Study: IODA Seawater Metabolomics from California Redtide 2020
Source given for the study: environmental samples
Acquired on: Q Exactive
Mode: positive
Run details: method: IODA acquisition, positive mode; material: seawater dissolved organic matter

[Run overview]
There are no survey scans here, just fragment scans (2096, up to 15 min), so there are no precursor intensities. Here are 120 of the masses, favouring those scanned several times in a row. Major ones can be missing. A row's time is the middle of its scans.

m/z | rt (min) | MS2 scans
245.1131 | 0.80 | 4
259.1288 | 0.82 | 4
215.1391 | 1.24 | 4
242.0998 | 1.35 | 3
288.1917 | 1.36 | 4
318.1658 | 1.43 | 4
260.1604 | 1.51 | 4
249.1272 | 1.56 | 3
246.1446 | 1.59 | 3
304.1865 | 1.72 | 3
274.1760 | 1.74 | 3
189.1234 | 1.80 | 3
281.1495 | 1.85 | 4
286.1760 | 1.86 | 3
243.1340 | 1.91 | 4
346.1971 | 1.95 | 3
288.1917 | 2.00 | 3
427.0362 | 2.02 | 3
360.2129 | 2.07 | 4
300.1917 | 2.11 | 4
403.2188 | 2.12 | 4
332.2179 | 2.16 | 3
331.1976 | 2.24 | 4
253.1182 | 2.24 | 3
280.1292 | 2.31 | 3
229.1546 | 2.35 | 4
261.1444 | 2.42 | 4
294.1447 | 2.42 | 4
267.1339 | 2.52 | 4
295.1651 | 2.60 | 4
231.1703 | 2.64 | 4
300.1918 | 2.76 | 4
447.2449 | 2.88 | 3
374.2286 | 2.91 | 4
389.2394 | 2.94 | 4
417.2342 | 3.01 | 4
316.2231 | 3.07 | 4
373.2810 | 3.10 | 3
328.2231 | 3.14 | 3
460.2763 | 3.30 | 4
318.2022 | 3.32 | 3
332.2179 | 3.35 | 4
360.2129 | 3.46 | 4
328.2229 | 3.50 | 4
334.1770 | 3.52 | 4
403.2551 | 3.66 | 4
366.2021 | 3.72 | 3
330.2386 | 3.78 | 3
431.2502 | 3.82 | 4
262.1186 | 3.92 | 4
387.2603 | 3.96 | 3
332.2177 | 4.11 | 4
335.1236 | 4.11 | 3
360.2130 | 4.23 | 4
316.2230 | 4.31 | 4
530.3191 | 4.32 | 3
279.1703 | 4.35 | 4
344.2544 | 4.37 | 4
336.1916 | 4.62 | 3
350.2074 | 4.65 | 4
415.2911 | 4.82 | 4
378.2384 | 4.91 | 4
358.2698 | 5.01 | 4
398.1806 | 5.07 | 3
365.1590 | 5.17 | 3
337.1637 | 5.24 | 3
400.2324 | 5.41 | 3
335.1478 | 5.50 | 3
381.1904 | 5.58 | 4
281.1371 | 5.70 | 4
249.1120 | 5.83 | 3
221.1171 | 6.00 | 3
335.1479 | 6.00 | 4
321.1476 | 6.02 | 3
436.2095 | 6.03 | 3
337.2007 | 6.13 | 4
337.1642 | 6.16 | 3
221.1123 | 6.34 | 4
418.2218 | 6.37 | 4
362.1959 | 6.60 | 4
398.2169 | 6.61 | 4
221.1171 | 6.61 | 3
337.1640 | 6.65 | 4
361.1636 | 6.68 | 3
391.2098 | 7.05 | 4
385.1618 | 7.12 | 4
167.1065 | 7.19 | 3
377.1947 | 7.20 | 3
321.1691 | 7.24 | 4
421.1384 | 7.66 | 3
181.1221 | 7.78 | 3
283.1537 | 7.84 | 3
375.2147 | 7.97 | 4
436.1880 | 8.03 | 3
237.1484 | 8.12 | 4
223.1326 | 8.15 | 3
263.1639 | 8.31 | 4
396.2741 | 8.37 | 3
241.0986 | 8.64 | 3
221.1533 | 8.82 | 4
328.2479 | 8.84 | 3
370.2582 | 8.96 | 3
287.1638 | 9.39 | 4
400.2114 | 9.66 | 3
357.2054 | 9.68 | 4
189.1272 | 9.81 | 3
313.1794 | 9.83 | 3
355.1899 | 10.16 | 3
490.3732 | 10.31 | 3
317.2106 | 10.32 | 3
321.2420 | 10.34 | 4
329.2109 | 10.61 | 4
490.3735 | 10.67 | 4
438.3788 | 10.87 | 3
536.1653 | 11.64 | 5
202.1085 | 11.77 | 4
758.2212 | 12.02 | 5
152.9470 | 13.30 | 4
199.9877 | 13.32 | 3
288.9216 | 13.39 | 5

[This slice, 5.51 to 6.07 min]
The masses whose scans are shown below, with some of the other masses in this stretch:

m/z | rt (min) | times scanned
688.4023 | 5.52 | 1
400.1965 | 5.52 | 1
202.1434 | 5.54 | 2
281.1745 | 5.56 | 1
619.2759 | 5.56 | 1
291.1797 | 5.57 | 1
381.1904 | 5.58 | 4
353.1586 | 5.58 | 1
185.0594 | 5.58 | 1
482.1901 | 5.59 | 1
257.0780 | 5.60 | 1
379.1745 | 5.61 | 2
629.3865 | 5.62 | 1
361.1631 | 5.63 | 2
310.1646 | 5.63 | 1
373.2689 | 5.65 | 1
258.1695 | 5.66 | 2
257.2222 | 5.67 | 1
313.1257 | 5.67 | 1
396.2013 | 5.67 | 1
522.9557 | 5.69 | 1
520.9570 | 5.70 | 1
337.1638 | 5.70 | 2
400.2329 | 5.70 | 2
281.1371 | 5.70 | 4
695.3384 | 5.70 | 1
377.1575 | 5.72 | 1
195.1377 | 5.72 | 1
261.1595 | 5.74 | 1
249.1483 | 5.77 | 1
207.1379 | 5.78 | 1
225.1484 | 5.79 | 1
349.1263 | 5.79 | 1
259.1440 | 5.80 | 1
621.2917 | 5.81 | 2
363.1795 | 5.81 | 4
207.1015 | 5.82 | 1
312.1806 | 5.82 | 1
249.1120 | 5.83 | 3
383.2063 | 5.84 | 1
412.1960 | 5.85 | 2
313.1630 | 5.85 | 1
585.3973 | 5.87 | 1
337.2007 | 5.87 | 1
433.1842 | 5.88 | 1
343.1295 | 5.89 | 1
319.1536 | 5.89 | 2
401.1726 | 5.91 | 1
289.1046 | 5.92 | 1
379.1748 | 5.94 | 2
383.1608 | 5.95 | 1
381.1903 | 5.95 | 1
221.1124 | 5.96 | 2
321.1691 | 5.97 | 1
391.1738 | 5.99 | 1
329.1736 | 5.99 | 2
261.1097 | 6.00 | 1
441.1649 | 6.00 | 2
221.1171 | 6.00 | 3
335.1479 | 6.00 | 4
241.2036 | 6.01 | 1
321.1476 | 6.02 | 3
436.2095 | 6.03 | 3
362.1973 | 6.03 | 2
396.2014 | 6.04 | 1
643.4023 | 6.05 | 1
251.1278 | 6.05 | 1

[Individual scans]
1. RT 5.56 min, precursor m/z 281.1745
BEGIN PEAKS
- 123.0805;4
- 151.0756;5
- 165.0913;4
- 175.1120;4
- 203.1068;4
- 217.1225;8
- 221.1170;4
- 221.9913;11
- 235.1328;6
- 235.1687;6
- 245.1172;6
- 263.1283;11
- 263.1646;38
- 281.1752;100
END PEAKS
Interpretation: Ion C16H25O4+, likely [M+H]+ of C16H24O4; structure open. Confidence 0.82.
Annotated peaks: m/z 123.0805 C8H11O+ | m/z 151.0756 C9H11O2+ | m/z 165.0913 C10H13O2+ | m/z 175.1120 C12H15O+ | m/z 203.1068 C13H15O2+ | m/z 217.1225 C14H17O2+ | m/z 221.1170 C13H17O3+ (loss of C3H8O) | m/z 235.1328 C14H19O3+ (loss of C2H6O) | m/z 235.1687 C15H23O2+ (loss of CH2O2) | m/z 263.1646 C16H23O3+ (loss of H2O) | m/z 281.1752 C16H25O4+ precursor

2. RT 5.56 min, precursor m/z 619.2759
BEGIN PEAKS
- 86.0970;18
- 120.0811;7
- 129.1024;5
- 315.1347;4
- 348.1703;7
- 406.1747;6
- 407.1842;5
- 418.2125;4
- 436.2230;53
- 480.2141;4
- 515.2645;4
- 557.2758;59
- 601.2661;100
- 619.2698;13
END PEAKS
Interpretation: Ion C33H39N4O8+, likely [M+H]+ of C33H38N4O8; structure open. Confidence 0.98.
Annotated peaks: m/z 86.0970 C5H12N+ | m/z 120.0811 C8H10N+ | m/z 129.1024 C6H13N2O+ | m/z 348.1703 C21H22N3O2+ | m/z 436.2230 C25H30N3O4+ | m/z 557.2758 C32H37N4O5+ (loss of CH2O3) | m/z 601.2661 C33H37N4O7+ (loss of H2O) | m/z 619.2698 C33H39N4O8+ precursor

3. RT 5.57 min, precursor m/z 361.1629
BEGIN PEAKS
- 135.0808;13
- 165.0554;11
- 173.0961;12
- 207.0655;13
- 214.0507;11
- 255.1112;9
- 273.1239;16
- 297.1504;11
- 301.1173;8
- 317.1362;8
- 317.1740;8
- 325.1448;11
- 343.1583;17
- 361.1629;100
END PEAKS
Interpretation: Losses from the precursor: CO2 to 317.1740. By mass alone: 135.0808 C9H11O+. Formula: undetermined. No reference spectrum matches.

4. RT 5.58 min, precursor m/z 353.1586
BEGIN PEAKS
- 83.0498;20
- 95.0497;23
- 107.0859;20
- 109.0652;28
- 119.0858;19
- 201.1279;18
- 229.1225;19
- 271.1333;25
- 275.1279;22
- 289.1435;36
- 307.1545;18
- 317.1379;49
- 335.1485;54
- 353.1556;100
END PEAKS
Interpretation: Losses from the precursor: H2O to 335.1485, 2 H2O to 317.1379, CH2O2 to 307.1545, CH2O2 + H2O to 289.1435. By mass alone: 119.0858 C9H11+, 109.0652 C7H9O+, 107.0859 C8H11+, 95.0497 C6H7O+, 83.0498 C5H7O+. Formula: undetermined. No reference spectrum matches.

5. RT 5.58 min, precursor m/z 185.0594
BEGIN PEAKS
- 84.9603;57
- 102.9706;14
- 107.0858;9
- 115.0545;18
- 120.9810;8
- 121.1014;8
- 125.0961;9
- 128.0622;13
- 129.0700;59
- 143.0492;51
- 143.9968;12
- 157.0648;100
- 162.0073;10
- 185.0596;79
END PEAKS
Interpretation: The ion is C12H9O2+. Confidence 1.00.
Annotated peaks: m/z 115.0545 C9H7+ (loss of C3H2O2) | m/z 128.0622 C10H8+• | m/z 129.0700 C10H9+ (loss of C2O2) | m/z 143.0492 C10H7O+ (loss of C2H2O) | m/z 157.0648 C11H9O+ (loss of CO) | m/z 185.0596 C12H9O2+ precursor

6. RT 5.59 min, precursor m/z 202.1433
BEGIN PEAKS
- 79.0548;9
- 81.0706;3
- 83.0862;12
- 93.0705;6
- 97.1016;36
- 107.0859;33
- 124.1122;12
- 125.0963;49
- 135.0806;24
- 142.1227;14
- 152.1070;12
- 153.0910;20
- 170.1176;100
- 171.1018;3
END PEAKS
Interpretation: Ion C10H20NO3+, likely [M+H]+ of C10H19NO3; structure open. Confidence 0.99. Likely class: Fatty Acyls.
Annotated peaks: m/z 79.0548 C6H7+ | m/z 83.0862 C6H11+ | m/z 93.0705 C7H9+ | m/z 97.1016 C7H13+ | m/z 107.0859 C8H11+ | m/z 124.1122 C8H14N+ (loss of C2H6O3) | m/z 125.0963 C8H13O+ (loss of C2H7NO2) | m/z 135.0806 C9H11O+ | m/z 142.1227 C8H16NO+ (loss of C2H4O2) | m/z 152.1070 C9H14NO+ | m/z 153.0910 C9H13O2+ | m/z 170.1176 C9H16NO2+ (loss of CH4O)
Chance of each structure for C10H19NO3 [M+H]+: methyl 9-amino-9-oxononanoate, COC(=O)CCCCCCCC(N)=O 42% | 10-amino-10-oxodecanoic acid, NC(=O)CCCCCCCCC(=O)O 3% | 8-amino-3,6-dimethyl-8-oxooctanoic acid, CC(CCC(C)CC(=O)O)CC(N)=O 3% | not listed 52%

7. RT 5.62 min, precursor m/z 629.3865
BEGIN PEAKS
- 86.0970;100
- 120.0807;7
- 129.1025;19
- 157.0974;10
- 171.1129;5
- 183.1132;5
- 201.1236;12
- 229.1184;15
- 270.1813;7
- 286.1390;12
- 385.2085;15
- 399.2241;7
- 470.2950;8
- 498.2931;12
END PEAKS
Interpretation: Ion C29H53N6O9+, likely [M+H]+ of C29H52N6O9; structure open. Confidence 0.99.
Annotated peaks: m/z 86.0970 C5H12N+ | m/z 120.0807 C8H10N+ | m/z 129.1025 C6H13N2O+ | m/z 157.0974 C7H13N2O2+ | m/z 171.1129 C8H15N2O2+ | m/z 183.1132 C9H15N2O2+ | m/z 201.1236 C9H17N2O3+ | m/z 229.1184 C10H17N2O4+ | m/z 270.1813 C13H24N3O3+ | m/z 385.2085 C17H29N4O6+ | m/z 399.2241 C18H31N4O6+ | m/z 498.2931 C23H40N5O7+

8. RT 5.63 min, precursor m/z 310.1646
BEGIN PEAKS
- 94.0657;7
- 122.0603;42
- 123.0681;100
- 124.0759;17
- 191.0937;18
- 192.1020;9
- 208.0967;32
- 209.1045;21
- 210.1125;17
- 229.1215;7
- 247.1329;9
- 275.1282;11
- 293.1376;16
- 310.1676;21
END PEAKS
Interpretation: The ion is C16H24NO5+. Confidence 0.99.
Annotated peaks: m/z 94.0657 C6H8N+ | m/z 122.0603 C7H8NO+ | m/z 123.0681 C7H9NO+• | m/z 124.0759 C7H10NO+ | m/z 191.0937 C11H13NO2+• | m/z 192.1020 C11H14NO2+ | m/z 208.0967 C11H14NO3+ | m/z 209.1045 C11H15NO3+• | m/z 210.1125 C11H16NO3+ | m/z 229.1215 C15H17O2+ | m/z 247.1329 C15H19O3+ (loss of CH5NO2) | m/z 275.1282 C16H19O4+ (loss of H2O + NH3) | m/z 293.1376 C16H21O5+ (loss of NH3) | m/z 310.1676 C16H24NO5+ precursor

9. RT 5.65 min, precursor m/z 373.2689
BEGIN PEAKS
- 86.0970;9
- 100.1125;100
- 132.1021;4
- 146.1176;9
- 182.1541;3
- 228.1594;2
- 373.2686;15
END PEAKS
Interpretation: Ion C19H37N2O5+, likely [M+H]+ of C19H36N2O5; structure open. Confidence 0.93.
Annotated peaks: m/z 86.0970 C5H12N+ | m/z 100.1125 C6H14N+ | m/z 146.1176 C7H16NO2+ | m/z 373.2686 C19H37N2O5+ precursor

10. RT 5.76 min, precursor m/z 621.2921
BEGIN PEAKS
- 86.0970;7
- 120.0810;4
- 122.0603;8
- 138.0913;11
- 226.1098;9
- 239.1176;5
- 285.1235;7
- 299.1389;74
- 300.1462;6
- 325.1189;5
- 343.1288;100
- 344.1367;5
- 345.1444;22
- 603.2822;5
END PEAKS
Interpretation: Ion C33H41N4O8+, likely [M+H]+ of C33H40N4O8; structure open. Confidence 0.97.
Annotated peaks: m/z 86.0970 C5H12N+ | m/z 122.0603 C7H8NO+ | m/z 138.0913 C8H12NO+ | m/z 239.1176 C15H15N2O+ | m/z 285.1235 C16H17N2O3+ | m/z 299.1389 C17H19N2O3+ | m/z 325.1189 C18H17N2O4+ | m/z 343.1288 C18H19N2O5+ | m/z 345.1444 C18H21N2O5+ | m/z 603.2822 C33H39N4O7+ (loss of H2O)
Chance of each structure for C33H40N4O8 [M+H]+: C=CC1=C(C)C(=O)NC1(O)Cc1[nH]c(Cc2[nH]c3c(c2C)C(=O)CC3=C2NC(C(=O)O)C(C)C2CCC(=O)O)c(CC)c1CO 16% | C=CC1=C(C)C(=O)NC1(O)Cc1[nH]c(Cc2[nH]c3c(c2C)C(=O)CC3=C2NC(CC(=O)O)C(C)C2CC(=O)O)c(CC)c1CO 4% | not listed 80%

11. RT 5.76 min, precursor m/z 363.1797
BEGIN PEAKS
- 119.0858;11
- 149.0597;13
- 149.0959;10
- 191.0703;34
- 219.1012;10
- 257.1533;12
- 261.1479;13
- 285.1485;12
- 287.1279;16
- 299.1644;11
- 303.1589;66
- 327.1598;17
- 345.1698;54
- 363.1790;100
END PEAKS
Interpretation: The ion is C20H27O6+. Confidence 1.00.
Annotated peaks: m/z 119.0858 C9H11+ | m/z 149.0597 C9H9O2+ | m/z 149.0959 C10H13O+ | m/z 191.0703 C11H11O3+ | m/z 219.1012 C13H15O3+ | m/z 257.1533 C17H21O2+ | m/z 261.1479 C16H21O3+ | m/z 285.1485 C18H21O3+ (loss of C2H6O3) | m/z 287.1279 C17H19O4+ (loss of C3H8O2) | m/z 299.1644 C19H23O3+ (loss of CH2O2 + H2O) | m/z 303.1589 C18H23O4+ (loss of C2H4O2) | m/z 327.1598 C20H23O4+ (loss of 2 H2O) | m/z 345.1698 C20H25O5+ (loss of H2O) | m/z 363.1790 C20H27O6+ precursor

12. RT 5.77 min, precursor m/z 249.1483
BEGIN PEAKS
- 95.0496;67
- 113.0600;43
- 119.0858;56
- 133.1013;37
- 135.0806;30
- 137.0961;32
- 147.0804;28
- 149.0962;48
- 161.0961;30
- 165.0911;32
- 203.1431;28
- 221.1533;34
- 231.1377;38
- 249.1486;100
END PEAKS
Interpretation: Ion C15H21O3+, likely [M+H]+ of C15H20O3; structure open. Confidence 0.71.
Annotated peaks: m/z 95.0496 C6H7O+ | m/z 113.0600 C6H9O2+ | m/z 119.0858 C9H11+ | m/z 133.1013 C10H13+ | m/z 135.0806 C9H11O+ | m/z 137.0961 C9H13O+ | m/z 147.0804 C10H11O+ | m/z 149.0962 C10H13O+ | m/z 161.0961 C11H13O+ (loss of C4H8O2) | m/z 165.0911 C10H13O2+ (loss of C5H8O) | m/z 203.1431 C14H19O+ (loss of CH2O2) | m/z 221.1533 C14H21O2+ (loss of CO) | m/z 231.1377 C15H19O2+ (loss of H2O) | m/z 249.1486 C15H21O3+ precursor

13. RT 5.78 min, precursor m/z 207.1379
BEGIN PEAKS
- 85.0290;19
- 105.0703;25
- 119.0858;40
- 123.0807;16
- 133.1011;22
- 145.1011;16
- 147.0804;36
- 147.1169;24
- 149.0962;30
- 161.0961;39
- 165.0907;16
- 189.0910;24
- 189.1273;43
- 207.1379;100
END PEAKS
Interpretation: The ion is C13H19O2+. Confidence 1.00.
Annotated peaks: m/z 85.0290 C4H5O2+ | m/z 105.0703 C8H9+ | m/z 119.0858 C9H11+ (loss of C4H8O2) | m/z 123.0807 C8H11O+ (loss of C5H8O) | m/z 133.1011 C10H13+ (loss of C3H6O2) | m/z 145.1011 C11H13+ (loss of C2H6O2) | m/z 147.0804 C10H11O+ (loss of C3H8O) | m/z 147.1169 C11H15+ (loss of C2H4O2) | m/z 149.0962 C10H13O+ (loss of C3H6O) | m/z 161.0961 C11H13O+ (loss of C2H6O) | m/z 165.0907 C10H13O2+ (loss of C3H6) | m/z 189.1273 C13H17O+ (loss of H2O) | m/z 207.1379 C13H19O2+ precursor

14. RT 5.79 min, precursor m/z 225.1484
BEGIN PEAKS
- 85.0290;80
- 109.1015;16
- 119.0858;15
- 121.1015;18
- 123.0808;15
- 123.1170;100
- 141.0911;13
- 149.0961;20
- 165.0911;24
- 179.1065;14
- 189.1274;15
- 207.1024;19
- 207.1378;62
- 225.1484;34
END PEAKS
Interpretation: The ion is C13H21O3+. Confidence 1.00.
Annotated peaks: m/z 85.0290 C4H5O2+ | m/z 109.1015 C8H13+ | m/z 119.0858 C9H11+ | m/z 121.1015 C9H13+ | m/z 123.0808 C8H11O+ | m/z 123.1170 C9H15+ | m/z 141.0911 C8H13O2+ (loss of C5H8O) | m/z 149.0961 C10H13O+ (loss of C3H8O2) | m/z 165.0911 C10H13O2+ (loss of C3H8O) | m/z 179.1065 C11H15O2+ (loss of C2H6O) | m/z 189.1274 C13H17O+ (loss of 2 H2O) | m/z 207.1378 C13H19O2+ (loss of H2O) | m/z 225.1484 C13H21O3+ precursor

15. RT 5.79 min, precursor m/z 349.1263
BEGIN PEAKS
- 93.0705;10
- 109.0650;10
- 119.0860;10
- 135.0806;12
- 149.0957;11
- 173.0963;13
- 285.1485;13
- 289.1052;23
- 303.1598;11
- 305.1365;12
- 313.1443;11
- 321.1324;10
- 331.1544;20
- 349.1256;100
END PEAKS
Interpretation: Best ion formula, uncertain: C16H22NaO7+. Confidence 0.58.
Annotated peaks: m/z 93.0705 C7H9+ | m/z 109.0650 C7H9O+ | m/z 119.0860 C9H11+ | m/z 135.0806 C9H11O+ | m/z 149.0957 C10H13O+ | m/z 173.0963 C12H13O+ | m/z 289.1052 C14H18NaO5+ (loss of C2H4O2) | m/z 305.1365 C15H22NaO5+ (loss of CO2) | m/z 321.1324 C15H22NaO6+ (loss of CO) | m/z 349.1256 C16H22NaO7+ precursor

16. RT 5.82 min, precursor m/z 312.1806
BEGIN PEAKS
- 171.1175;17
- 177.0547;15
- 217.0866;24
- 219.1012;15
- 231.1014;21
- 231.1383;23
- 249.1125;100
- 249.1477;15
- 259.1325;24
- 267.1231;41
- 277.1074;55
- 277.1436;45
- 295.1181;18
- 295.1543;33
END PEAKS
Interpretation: Best ion formula, uncertain: C16H26NO5+. Confidence 0.88.
Annotated peaks: m/z 171.1175 C13H15+ | m/z 217.0866 C13H13O3+ | m/z 219.1012 C13H15O3+ | m/z 231.1014 C14H15O3+ | m/z 231.1383 C15H19O2+ | m/z 249.1125 C14H17O4+ | m/z 249.1477 C15H21O3+ (loss of CH5NO2) | m/z 259.1325 C16H19O3+ (loss of 2 H2O + NH3) | m/z 267.1231 C14H19O5+ (loss of C2H7N) | m/z 277.1436 C16H21O4+ (loss of H2O + NH3) | m/z 295.1543 C16H23O5+ (loss of NH3)

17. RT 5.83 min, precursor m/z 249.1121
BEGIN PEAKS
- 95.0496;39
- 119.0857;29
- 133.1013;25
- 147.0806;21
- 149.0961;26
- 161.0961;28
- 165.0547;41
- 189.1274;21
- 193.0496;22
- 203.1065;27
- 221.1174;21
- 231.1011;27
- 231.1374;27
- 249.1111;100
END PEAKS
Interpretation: The ion is C14H17O4+. Confidence 0.99.
Annotated peaks: m/z 95.0496 C6H7O+ | m/z 119.0857 C9H11+ | m/z 133.1013 C10H13+ | m/z 147.0806 C10H11O+ | m/z 149.0961 C10H13O+ | m/z 161.0961 C11H13O+ (loss of C3H4O3) | m/z 165.0547 C9H9O3+ (loss of C5H8O) | m/z 193.0496 C10H9O4+ (loss of C4H8) | m/z 203.1065 C13H15O2+ (loss of CH2O2) | m/z 221.1174 C13H17O3+ (loss of CO) | m/z 231.1011 C14H15O3+ (loss of H2O) | m/z 249.1111 C14H17O4+ precursor

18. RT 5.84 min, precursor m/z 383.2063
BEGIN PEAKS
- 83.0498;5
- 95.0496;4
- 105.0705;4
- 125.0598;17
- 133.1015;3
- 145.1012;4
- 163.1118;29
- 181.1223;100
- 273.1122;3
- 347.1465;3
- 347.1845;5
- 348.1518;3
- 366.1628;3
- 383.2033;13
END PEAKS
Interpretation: Best ion formula, uncertain: C20H31O7+. Confidence 0.81.
Annotated peaks: m/z 83.0498 C5H7O+ | m/z 95.0496 C6H7O+ | m/z 125.0598 C7H9O2+ | m/z 163.1118 C11H15O+ | m/z 181.1223 C11H17O2+ | m/z 347.1845 C20H27O5+ (loss of 2 H2O) | m/z 383.2033 C20H31O7+ precursor

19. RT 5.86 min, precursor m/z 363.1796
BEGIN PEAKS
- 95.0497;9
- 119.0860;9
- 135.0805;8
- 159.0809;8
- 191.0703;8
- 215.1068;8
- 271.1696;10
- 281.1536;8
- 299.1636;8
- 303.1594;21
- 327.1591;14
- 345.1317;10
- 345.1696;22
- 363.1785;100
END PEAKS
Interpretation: Ion C20H27O6+, likely [M+H]+ of C20H26O6; structure open. Confidence 0.84.
Annotated peaks: m/z 95.0497 C6H7O+ | m/z 119.0860 C9H11+ | m/z 135.0805 C9H11O+ | m/z 159.0809 C11H11O+ | m/z 191.0703 C11H11O3+ | m/z 215.1068 C14H15O2+ | m/z 271.1696 C18H23O2+ (loss of C2H4O4) | m/z 281.1536 C19H21O2+ | m/z 299.1636 C19H23O3+ (loss of CH2O2 + H2O) | m/z 303.1594 C18H23O4+ (loss of C2H4O2) | m/z 327.1591 C20H23O4+ (loss of 2 H2O) | m/z 345.1696 C20H25O5+ (loss of H2O) | m/z 363.1785 C20H27O6+ precursor

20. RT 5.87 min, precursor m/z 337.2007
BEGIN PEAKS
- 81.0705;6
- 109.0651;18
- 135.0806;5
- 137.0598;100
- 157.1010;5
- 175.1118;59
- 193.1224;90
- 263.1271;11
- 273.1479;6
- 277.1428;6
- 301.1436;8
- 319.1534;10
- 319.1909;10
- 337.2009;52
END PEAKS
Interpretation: Best ion formula, uncertain: C19H29O5+. Confidence 0.80.
Annotated peaks: m/z 81.0705 C6H9+ | m/z 109.0651 C7H9O+ | m/z 135.0806 C9H11O+ | m/z 137.0598 C8H9O2+ | m/z 157.1010 C12H13+ | m/z 175.1118 C12H15O+ | m/z 193.1224 C12H17O2+ | m/z 263.1271 C15H19O4+ (loss of C4H10O) | m/z 273.1479 C17H21O3+ | m/z 277.1428 C16H21O4+ (loss of C3H8O) | m/z 319.1909 C19H27O4+ (loss of H2O) | m/z 337.2009 C19H29O5+ precursor

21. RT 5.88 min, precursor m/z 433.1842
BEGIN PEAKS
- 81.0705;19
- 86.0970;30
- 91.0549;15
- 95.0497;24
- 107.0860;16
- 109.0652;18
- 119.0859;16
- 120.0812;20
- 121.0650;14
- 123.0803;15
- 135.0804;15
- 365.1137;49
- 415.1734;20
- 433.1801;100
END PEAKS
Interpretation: Losses from the precursor: H2O to 415.1734. By mass alone: 135.0804 C9H11O+, 123.0803 C8H11O+, 121.0650 C8H9O+, 120.0812 C8H10N+, 119.0859 C9H11+, 109.0652 C7H9O+, 107.0860 C8H11+, 95.0497 C6H7O+, 91.0549 C7H7+, 86.0970 C5H12N+, 81.0705 C6H9+. Formula candidates: C22H26N4NaO4+, score 0.09. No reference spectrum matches.

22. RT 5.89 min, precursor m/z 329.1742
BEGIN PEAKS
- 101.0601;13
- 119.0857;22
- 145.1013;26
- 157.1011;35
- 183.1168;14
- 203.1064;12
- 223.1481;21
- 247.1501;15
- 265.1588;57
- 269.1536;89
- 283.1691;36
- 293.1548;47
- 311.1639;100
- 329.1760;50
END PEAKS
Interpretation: The ion is C20H25O4+. Confidence 1.00.
Annotated peaks: m/z 101.0601 C5H9O2+ | m/z 119.0857 C9H11+ | m/z 145.1013 C11H13+ | m/z 157.1011 C12H13+ | m/z 183.1168 C14H15+ | m/z 203.1064 C13H15O2+ | m/z 223.1481 C17H19+ | m/z 265.1588 C19H21O+ (loss of CH2O2 + H2O) | m/z 269.1536 C18H21O2+ (loss of C2H4O2) | m/z 283.1691 C19H23O2+ (loss of CH2O2) | m/z 293.1548 C20H21O2+ (loss of 2 H2O) | m/z 311.1639 C20H23O3+ (loss of H2O) | m/z 329.1760 C20H25O4+ precursor

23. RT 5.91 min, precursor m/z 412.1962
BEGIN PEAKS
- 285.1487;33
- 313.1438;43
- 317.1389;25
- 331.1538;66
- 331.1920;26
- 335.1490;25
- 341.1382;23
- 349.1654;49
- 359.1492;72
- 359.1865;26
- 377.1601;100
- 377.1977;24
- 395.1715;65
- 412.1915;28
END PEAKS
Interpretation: Ion C20H30NO8+, likely [M+NH4]+ of C20H26O8; structure open. Confidence 0.93.
Annotated peaks: m/z 285.1487 C18H21O3+ | m/z 313.1438 C19H21O4+ | m/z 317.1389 C18H21O5+ | m/z 331.1538 C19H23O5+ | m/z 335.1490 C18H23O6+ (loss of C2H7NO2) | m/z 341.1382 C20H21O5+ | m/z 349.1654 C19H25O6+ (loss of CH5NO2) | m/z 359.1492 C20H23O6+ (loss of 2 H2O + NH3) | m/z 377.1601 C20H25O7+ (loss of H2O + NH3) | m/z 395.1715 C20H27O8+ (loss of NH3)

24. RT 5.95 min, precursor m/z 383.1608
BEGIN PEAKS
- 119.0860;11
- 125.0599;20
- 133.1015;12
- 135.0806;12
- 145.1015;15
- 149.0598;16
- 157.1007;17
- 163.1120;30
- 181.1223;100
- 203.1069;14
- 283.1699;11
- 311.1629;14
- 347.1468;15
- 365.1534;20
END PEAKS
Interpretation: By mass alone: 163.1120 C11H15O+, 157.1007 C12H13+, 145.1015 C11H13+, 135.0806 C9H11O+, 133.1015 C10H13+, 125.0599 C7H9O2+, 119.0860 C9H11+. Formula candidates: C21H23N2O5+, score 0.43. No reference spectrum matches.

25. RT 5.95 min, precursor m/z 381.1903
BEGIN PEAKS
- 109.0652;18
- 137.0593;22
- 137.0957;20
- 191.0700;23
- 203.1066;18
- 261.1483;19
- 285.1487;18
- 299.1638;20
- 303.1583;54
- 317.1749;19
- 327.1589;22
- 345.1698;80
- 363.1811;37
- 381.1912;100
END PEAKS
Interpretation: Ion C20H29O7+, likely [M+H]+ of C20H28O7; structure open. Confidence 0.84.
Annotated peaks: m/z 109.0652 C7H9O+ | m/z 137.0593 C8H9O2+ | m/z 137.0957 C9H13O+ | m/z 191.0700 C11H11O3+ | m/z 203.1066 C13H15O2+ | m/z 261.1483 C16H21O3+ | m/z 285.1487 C18H21O3+ | m/z 299.1638 C19H23O3+ | m/z 303.1583 C18H23O4+ (loss of C2H6O3) | m/z 317.1749 C19H25O4+ (loss of CH2O2 + H2O) | m/z 327.1589 C20H23O4+ (loss of 3 H2O) | m/z 345.1698 C20H25O5+ (loss of 2 H2O) | m/z 363.1811 C20H27O6+ (loss of H2O) | m/z 381.1912 C20H29O7+ precursor

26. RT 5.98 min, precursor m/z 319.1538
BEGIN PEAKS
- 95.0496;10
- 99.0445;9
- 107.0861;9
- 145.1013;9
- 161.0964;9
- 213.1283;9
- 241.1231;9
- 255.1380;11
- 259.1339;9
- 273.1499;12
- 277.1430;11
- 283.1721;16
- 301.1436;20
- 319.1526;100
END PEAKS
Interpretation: The ion is C18H23O5+. Confidence 1.00.
Annotated peaks: m/z 95.0496 C6H7O+ | m/z 99.0445 C5H7O2+ | m/z 107.0861 C8H11+ | m/z 145.1013 C11H13+ | m/z 161.0964 C11H13O+ | m/z 213.1283 C15H17O+ | m/z 241.1231 C16H17O2+ (loss of C2H6O3) | m/z 255.1380 C17H19O2+ (loss of CH2O2 + H2O) | m/z 259.1339 C16H19O3+ (loss of C2H4O2) | m/z 273.1499 C17H21O3+ (loss of CH2O2) | m/z 277.1430 C16H21O4+ (loss of C2H2O) | m/z 301.1436 C18H21O4+ (loss of H2O) | m/z 319.1526 C18H23O5+ precursor

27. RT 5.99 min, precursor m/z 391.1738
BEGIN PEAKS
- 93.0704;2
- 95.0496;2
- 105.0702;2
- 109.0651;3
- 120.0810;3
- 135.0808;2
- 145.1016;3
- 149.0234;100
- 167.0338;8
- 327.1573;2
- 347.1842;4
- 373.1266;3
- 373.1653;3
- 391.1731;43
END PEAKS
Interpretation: Formula candidates: C21H27O7+, score 0.78. If right, neutral C21H26O7, [M+H]+. Assuming C21H27O7+: fragment formulas: 167.0338 C8H7O4+, 149.0234 C8H5O3+. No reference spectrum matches.

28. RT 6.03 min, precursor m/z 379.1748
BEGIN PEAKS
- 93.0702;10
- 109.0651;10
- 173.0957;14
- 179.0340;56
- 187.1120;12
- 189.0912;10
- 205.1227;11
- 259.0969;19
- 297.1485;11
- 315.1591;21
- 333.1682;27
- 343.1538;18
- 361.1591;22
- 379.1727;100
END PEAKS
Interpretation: Losses from the precursor: 2 H2O to 343.1538, CH2O2 + H2O to 315.1591. By mass alone: 109.0651 C7H9O+, 93.0702 C7H9+. Formula: undetermined. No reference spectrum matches.

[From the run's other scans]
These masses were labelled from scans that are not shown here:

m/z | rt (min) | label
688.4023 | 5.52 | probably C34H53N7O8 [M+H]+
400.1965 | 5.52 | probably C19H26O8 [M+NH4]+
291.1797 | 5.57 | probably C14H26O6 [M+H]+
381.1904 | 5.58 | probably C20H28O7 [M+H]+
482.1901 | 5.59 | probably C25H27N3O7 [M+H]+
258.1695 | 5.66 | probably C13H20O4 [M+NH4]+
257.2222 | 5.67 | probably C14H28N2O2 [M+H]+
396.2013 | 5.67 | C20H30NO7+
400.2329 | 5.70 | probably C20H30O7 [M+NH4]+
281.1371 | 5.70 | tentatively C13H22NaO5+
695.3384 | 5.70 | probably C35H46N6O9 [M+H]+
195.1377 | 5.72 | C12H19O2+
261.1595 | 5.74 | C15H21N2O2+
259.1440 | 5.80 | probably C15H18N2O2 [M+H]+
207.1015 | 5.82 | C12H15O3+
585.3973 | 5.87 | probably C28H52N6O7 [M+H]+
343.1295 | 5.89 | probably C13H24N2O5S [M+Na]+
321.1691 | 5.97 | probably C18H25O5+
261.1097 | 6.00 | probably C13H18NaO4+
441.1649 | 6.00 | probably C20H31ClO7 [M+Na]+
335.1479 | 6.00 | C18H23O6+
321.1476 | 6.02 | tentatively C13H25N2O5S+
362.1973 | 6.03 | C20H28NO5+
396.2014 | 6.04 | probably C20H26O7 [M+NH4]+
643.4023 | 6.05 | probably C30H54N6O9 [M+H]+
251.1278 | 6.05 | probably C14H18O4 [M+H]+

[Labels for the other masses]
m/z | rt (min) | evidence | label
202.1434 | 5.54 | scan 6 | probably C10H19NO3 [M+H]+
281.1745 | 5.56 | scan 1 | probably C16H24O4 [M+H]+
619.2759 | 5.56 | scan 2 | probably C33H38N4O8 [M+H]+
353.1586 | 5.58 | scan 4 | no label
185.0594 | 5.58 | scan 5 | C12H9O2+
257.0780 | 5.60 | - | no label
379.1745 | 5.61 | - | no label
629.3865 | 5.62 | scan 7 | probably C29H52N6O9 [M+H]+
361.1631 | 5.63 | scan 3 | no label
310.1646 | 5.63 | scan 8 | C16H24NO5+
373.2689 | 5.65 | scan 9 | probably C19H36N2O5 [M+H]+
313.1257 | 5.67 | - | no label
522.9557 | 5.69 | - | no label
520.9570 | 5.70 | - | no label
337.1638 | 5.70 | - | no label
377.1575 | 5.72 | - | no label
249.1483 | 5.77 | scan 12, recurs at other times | probably C15H20O3 [M+H]+ (perhaps background, or a peak's tail)
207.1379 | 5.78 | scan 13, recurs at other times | C13H19O2+ (perhaps background, or a peak's tail)
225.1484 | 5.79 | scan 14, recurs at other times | C13H21O3+ (perhaps background, or a peak's tail)
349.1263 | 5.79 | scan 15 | tentatively C16H22NaO7+
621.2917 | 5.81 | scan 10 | probably C33H40N4O8 [M+H]+
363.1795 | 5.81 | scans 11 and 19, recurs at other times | probably C20H26O6 [M+H]+ (perhaps background, or a peak's tail)
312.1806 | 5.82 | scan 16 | tentatively C16H26NO5+
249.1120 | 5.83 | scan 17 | C14H17O4+
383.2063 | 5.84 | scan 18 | tentatively C20H31O7+
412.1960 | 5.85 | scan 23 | probably C20H26O8 [M+NH4]+
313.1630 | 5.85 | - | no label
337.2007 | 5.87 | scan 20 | tentatively C19H29O5+
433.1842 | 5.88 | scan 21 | no label
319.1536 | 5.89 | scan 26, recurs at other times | C18H23O5+ (perhaps background, or a peak's tail)
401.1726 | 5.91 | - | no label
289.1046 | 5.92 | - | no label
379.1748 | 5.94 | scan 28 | no label
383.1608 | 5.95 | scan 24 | no label
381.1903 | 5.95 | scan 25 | probably C20H28O7 [M+H]+
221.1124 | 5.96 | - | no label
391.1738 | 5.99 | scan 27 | no label
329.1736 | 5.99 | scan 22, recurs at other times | C20H25O4+ (perhaps background, or a peak's tail)
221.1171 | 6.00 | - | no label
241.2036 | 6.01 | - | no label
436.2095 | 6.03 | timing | probably [M+NH4]+ of the molecule that gives 441.1649 (C20H31ClO7)

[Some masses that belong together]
- At 6.00 min, 2 masses probably come from one molecule, C20H31ClO7: 441.1649 [M+Na]+ and 436.2095 [M+NH4]+.